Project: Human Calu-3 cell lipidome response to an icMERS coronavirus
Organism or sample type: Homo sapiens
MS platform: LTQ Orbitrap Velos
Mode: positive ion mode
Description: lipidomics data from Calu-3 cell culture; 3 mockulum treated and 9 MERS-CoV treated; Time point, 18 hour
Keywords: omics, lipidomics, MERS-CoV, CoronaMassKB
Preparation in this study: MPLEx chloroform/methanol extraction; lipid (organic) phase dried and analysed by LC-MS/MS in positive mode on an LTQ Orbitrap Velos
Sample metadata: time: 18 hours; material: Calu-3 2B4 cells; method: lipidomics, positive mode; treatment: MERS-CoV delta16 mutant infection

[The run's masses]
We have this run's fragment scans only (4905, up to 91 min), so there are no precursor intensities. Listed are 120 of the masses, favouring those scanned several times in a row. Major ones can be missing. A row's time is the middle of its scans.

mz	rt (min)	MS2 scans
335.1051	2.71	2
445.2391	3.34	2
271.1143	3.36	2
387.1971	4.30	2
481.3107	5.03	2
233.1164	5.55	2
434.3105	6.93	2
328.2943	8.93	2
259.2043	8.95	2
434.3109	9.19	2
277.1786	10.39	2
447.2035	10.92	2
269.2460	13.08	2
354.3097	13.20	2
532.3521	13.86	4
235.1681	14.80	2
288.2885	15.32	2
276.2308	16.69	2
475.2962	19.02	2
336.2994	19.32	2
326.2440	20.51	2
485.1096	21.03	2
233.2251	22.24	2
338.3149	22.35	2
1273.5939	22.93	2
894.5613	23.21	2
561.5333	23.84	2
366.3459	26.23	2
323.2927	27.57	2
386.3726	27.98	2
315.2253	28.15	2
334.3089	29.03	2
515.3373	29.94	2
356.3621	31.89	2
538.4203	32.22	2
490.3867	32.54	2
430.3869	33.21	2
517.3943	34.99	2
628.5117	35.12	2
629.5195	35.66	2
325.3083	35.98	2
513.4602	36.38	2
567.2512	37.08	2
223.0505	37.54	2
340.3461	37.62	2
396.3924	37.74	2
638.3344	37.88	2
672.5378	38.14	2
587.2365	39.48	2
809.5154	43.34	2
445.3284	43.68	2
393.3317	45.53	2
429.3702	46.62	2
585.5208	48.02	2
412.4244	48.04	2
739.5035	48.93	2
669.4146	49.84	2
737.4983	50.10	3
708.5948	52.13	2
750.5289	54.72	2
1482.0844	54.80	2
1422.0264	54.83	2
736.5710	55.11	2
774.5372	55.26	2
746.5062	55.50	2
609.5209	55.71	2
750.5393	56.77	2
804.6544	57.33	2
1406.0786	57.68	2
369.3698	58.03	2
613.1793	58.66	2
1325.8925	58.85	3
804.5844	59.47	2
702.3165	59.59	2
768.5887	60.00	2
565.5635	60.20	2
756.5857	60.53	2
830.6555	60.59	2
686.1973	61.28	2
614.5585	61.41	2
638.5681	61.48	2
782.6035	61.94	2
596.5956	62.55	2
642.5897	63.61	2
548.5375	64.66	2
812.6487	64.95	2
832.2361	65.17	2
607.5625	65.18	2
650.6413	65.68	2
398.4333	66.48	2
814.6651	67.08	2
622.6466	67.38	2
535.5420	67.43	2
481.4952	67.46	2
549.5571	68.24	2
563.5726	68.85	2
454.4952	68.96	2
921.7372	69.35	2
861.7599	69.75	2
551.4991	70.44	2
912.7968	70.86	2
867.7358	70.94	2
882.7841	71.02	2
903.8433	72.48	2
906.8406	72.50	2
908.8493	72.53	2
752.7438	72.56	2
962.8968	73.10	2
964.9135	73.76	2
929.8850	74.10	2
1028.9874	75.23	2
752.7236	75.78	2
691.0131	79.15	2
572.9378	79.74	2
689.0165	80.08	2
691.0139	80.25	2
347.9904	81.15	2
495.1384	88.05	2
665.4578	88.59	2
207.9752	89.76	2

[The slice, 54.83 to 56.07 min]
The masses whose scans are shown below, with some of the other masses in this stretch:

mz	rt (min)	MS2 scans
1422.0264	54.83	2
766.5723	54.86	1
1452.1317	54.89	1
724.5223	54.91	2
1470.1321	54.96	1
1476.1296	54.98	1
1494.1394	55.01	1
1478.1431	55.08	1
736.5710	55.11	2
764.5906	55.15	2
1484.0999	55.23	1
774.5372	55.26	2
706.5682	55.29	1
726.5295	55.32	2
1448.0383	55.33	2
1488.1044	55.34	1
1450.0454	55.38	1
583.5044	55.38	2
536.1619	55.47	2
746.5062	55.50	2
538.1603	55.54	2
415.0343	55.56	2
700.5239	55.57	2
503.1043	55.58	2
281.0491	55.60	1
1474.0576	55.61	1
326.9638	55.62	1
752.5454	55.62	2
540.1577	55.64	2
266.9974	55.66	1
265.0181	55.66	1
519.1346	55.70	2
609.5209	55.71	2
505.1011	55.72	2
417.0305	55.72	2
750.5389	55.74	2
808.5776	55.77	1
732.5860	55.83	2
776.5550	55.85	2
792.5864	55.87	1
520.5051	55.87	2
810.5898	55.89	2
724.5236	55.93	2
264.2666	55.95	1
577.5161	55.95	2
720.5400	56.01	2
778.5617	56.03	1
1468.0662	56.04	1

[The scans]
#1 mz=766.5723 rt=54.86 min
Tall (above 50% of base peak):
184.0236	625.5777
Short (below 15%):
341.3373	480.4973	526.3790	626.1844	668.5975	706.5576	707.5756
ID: Best ion formula, uncertain: C44H81NO7P+. This scan alone may not settle the call.

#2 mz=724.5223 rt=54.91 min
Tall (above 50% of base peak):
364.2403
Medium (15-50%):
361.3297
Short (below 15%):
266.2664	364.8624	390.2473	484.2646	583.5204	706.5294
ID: Best ion formula, uncertain: C41H75NO7P+. (p = 0.77). Class: Glycerophospholipids. This scan alone may not settle the call.
Peak formulas, by exact mass:
- 361.3297: C21H45O4+

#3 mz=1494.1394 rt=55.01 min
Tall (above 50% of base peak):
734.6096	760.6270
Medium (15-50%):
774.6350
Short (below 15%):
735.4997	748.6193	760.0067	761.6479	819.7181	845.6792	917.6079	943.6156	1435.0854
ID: Best ion formula, uncertain: C80H164N2NaO16P2+. Another ion of the same compound would help confirm this. Much of the strong signal is not assigned to this ion.

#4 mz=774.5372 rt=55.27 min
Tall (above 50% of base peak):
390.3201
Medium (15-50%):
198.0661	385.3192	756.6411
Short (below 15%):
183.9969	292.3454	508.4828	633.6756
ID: Best ion formula, uncertain: C45H77NO7P+. This scan alone may not settle the call.

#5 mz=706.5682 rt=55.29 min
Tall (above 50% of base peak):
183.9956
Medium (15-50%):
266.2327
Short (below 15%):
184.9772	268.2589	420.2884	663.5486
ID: Best ion formula, uncertain: C39H81NO7P+. This scan alone may not settle the call.

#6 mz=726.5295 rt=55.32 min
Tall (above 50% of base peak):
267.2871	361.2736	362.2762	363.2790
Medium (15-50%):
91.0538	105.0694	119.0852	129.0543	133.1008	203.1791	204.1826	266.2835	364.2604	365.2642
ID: Best ion formula, uncertain: C41H75NO7P+. What was isolated is the M+2 isotope of that ion. (p = 0.65)

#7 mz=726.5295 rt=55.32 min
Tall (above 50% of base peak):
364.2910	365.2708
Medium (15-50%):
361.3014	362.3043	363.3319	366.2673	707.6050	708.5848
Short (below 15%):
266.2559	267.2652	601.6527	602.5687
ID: Best ion formula, uncertain: C41H75NO7P+. What was isolated is the M+2 isotope of that ion. (p = 0.53)

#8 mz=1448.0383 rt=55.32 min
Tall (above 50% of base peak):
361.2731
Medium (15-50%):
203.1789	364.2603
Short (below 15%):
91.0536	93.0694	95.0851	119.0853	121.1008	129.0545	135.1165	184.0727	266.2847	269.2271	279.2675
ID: Tentatively the lipid PE O-36:5 (C41H74NO7P, [2M+H]+). Another ion of the same compound would help confirm this. (p = 0.52).
Peak formulas, by exact mass:
- 364.2603: C18H39NO4P+
- 361.2731: C23H37O3+
- 279.2675: C19H35O+
- 266.2847: C18H36N+
- 203.1789: C15H23+
- 184.0727: C5H15NO4P+
- 135.1165: C10H15+
- 129.0545: C6H9O3+
- 121.1008: C9H13+
- 119.0853: C9H11+
- 95.0851: C7H11+
- 93.0694: C7H9+
- 91.0536: C7H7+

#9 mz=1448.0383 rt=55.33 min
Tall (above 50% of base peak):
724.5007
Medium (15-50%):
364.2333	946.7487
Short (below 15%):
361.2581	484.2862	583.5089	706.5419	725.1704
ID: Best ion formula, uncertain: C82H149N2O14P2+. Another ion of the same compound would help confirm this. Much of the strong signal is not assigned to this ion.

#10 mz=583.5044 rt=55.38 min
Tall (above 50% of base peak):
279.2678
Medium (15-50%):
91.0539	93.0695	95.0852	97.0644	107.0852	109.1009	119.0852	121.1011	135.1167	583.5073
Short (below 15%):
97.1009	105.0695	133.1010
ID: Best ion formula, uncertain: C39H67O3+. (p = 0.51).
Peak formulas, by exact mass:
- 583.5073: precursor
- 279.2678: C19H35O+
- 135.1167: C10H15+
- 133.1010: C10H13+
- 121.1011: C9H13+
- 119.0852: C9H11+
- 109.1009: C8H13+
- 107.0852: C8H11+
- 105.0695: C8H9+
- 97.1009: C7H13+
- 97.0644: C6H9O+
- 95.0852: C7H11+
- 93.0695: C7H9+
- 91.0539: C7H7+

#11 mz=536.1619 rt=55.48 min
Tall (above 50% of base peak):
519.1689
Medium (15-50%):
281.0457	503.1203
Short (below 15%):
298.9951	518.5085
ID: Likely siloxane background ion. This scan alone may not settle the call. (p = 0.93)

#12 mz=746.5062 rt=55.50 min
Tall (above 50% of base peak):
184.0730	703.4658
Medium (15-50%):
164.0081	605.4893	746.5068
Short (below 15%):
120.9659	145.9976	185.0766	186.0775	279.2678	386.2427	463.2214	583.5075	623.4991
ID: Best ion formula, uncertain: C41H74NNaO7P+. (p = 0.71). Class: Glycerophospholipids. This scan alone may not settle the call.
Peak formulas, by exact mass:
- 746.5068: precursor
- 703.4658: C39H69NaO7P+
- 605.4893: C39H66NaO3+
- 463.2214: C23H37NaO6P+
- 279.2678: C19H35O+
- 164.0081: C2H8NNaO4P+

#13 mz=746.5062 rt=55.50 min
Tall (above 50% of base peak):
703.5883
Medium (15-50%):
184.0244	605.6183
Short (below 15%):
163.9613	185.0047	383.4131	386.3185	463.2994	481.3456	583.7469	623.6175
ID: Best ion formula, uncertain: C41H74NNaO7P+. This scan alone may not settle the call. Much of the strong signal is not assigned to this ion.

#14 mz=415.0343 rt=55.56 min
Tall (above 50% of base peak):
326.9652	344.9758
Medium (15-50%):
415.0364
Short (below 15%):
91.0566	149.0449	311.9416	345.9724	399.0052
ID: Likely inorganic or metal-containing ion. (p = 0.80)

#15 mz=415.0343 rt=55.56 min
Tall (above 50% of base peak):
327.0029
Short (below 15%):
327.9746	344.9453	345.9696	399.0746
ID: Likely inorganic or metal-containing ion. This scan alone may not settle the call. (p = 0.78)

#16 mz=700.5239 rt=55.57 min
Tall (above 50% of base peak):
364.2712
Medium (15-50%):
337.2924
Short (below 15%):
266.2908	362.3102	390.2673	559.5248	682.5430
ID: Ion formula C39H75NO7P+; adduct and structure open. This scan alone may not settle the call.

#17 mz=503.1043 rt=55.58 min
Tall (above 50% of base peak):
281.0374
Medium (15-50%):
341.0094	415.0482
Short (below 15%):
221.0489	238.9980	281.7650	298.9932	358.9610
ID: Likely siloxane background ion. This scan alone may not settle the call. (p = 0.93)

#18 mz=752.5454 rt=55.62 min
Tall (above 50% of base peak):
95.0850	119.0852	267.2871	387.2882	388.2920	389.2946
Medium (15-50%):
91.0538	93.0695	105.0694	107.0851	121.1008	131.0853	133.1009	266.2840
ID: By mass alone: 133.1009 C10H13+, 131.0853 C10H11+, 121.1008 C9H13+, 119.0852 C9H11+, 107.0851 C8H11+, 105.0694 C8H9+, 95.0850 C7H11+, 93.0695 C7H9+, 91.0538 C7H7+. Often a marker: 91.0538 (benzyl or tropylium); isomers are possible.

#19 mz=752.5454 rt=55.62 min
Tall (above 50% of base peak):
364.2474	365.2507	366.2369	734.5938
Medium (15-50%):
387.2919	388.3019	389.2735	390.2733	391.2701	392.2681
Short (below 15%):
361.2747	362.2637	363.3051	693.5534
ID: Best ion formula, uncertain: C43H77NO7P+. What was isolated is the M+2 isotope of that ion.

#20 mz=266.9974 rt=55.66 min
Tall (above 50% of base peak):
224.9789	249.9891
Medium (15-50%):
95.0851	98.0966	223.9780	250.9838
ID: Likely inorganic or metal-containing ion. (p = 0.80)

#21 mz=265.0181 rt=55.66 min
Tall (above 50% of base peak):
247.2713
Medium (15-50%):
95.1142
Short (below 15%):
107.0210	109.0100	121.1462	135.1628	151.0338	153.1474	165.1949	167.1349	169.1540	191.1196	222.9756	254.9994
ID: Likely inorganic or metal-containing ion. This scan alone may not settle the call. (p = 0.78)

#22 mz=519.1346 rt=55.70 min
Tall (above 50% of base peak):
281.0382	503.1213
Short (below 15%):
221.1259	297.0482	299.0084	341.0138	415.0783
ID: Likely siloxane background ion. This scan alone may not settle the call. (p = 0.93)

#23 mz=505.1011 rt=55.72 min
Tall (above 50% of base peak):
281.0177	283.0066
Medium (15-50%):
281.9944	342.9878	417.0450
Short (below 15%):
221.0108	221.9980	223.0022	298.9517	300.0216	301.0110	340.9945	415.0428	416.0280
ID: Likely siloxane background ion. This scan alone may not settle the call. (p = 0.93)

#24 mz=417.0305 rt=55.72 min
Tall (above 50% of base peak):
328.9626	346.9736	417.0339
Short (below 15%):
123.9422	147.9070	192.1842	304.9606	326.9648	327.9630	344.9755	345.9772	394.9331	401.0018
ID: Likely inorganic or metal-containing ion. (p = 0.80)

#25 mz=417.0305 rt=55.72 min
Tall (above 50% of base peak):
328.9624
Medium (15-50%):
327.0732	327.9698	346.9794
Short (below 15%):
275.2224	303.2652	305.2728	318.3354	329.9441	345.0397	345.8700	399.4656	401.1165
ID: Likely inorganic or metal-containing ion. This scan alone may not settle the call. (p = 0.78)

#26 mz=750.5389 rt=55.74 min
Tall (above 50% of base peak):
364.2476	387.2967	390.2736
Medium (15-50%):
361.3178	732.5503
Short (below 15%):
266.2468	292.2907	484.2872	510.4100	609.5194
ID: Ion C43H77NO7P+, likely [M+H]+ of C43H76NO7P; structure open.

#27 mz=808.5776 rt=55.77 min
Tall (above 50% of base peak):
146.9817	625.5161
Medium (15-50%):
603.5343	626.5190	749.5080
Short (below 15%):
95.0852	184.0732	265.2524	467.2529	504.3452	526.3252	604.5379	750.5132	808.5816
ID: Ion formula C44H84NNaO8P+; adduct and structure open. (p = 0.95).
Peak formulas, by exact mass:
- 808.5816: precursor
- 749.5080: C41H75NaO8P+
- 467.2529: C23H41NaO6P+
- 265.2524: C18H33O+
- 146.9817: C2H5NaO4P+

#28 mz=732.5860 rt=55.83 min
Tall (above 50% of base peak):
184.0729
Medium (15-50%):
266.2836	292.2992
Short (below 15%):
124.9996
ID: Likely the lipid PC O-33:1 (C41H82NO7P, [M+H]+). (p = 0.72).
Peak formulas, by exact mass:
- 292.2992: C20H38N+
- 266.2836: C18H36N+
- 184.0729: C5H15NO4P+

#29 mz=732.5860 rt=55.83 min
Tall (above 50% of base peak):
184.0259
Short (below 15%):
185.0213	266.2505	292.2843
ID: Best ion formula, uncertain: C41H83NO7P+. This scan alone may not settle the call. Much of the strong signal is not assigned to this ion.

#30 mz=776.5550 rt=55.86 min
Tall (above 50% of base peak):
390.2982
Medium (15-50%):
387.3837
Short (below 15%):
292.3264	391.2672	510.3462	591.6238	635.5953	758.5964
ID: Ion formula C45H79NO7P+; adduct and structure open. (p = 0.96). Class: Glycerophospholipids. This scan alone may not settle the call.
Peak formulas, by exact mass:
- 390.2982: C24H40NO3+
- 387.3837: C24H51O3+

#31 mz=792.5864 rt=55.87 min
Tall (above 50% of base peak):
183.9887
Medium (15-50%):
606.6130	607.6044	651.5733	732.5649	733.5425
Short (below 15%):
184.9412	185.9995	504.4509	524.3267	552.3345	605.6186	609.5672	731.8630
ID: Best ion formula, uncertain: C46H83NO7P+. This scan alone may not settle the call.

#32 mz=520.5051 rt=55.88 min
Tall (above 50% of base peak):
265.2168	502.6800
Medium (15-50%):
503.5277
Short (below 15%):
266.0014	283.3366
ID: Best ion formula, uncertain: C34H66NO2+. Much of the strong signal is not assigned to this ion.

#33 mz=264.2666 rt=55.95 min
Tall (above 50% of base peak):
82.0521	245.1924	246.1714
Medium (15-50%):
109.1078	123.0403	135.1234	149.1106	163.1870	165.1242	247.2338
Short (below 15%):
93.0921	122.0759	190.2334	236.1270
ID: Best ion formula, uncertain: C18H34N+. Another ion of the same compound would help confirm this.

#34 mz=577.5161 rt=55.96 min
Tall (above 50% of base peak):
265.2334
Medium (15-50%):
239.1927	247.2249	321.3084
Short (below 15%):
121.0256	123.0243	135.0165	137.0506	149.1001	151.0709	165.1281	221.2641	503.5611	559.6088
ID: Ion formula C37H69O4+; adduct and structure open. This scan alone may not settle the call.

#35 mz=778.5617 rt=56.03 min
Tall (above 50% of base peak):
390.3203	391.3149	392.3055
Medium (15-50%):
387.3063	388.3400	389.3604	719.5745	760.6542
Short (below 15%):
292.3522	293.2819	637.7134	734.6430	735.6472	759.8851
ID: Best ion formula, uncertain: C45H79NO7P+. What was isolated is the M+2 isotope of that ion.

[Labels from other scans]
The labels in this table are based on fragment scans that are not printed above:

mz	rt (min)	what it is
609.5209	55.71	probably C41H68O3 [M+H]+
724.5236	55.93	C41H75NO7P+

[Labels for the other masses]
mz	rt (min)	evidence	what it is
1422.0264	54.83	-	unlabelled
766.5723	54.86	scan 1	tentatively C44H81NO7P+
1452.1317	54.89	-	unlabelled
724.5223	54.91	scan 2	tentatively C41H75NO7P+
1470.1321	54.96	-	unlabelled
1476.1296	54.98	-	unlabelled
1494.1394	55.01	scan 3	tentatively C80H164N2NaO16P2+ (the spectrum may be mixed)
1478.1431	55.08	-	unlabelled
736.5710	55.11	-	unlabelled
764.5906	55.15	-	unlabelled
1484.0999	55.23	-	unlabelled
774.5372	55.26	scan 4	tentatively C45H77NO7P+
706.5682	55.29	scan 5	tentatively C39H81NO7P+
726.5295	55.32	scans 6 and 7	perhaps an isotope peak of C41H75NO7P+
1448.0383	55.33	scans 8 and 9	tentatively PE O-36:5, C41H74NO7P [2M+H]+
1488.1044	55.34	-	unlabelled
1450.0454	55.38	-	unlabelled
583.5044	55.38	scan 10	tentatively C39H67O3+
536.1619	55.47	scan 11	probably a siloxane background ion
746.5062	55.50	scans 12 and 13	tentatively C41H74NNaO7P+
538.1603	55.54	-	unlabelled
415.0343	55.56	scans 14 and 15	probably an inorganic or metal-containing ion
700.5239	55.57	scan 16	probably C39H75NO7P+
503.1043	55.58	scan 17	probably a siloxane background ion
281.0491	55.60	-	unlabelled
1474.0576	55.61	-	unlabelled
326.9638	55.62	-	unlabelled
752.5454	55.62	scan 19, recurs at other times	perhaps an isotope peak of C43H77NO7P+ (perhaps background, or a peak's tail)
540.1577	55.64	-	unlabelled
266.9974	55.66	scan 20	probably an inorganic or metal-containing ion
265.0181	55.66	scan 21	probably an inorganic or metal-containing ion
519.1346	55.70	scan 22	probably a siloxane background ion
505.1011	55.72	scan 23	probably a siloxane background ion
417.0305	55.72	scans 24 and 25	probably an inorganic or metal-containing ion
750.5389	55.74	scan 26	probably C43H76NO7P [M+H]+
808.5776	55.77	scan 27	C44H84NNaO8P+
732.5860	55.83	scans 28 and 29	likely PC O-33:1, C41H82NO7P [M+H]+
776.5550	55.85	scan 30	probably C45H79NO7P+
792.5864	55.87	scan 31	tentatively C46H83NO7P+
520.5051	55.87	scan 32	tentatively C34H66NO2+ (the spectrum may be mixed)
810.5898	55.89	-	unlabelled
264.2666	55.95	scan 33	tentatively C18H34N+
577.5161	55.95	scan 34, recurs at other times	probably C37H69O4+ (perhaps background, or a peak's tail)
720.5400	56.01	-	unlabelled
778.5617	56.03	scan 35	perhaps an isotope peak of C45H79NO7P+
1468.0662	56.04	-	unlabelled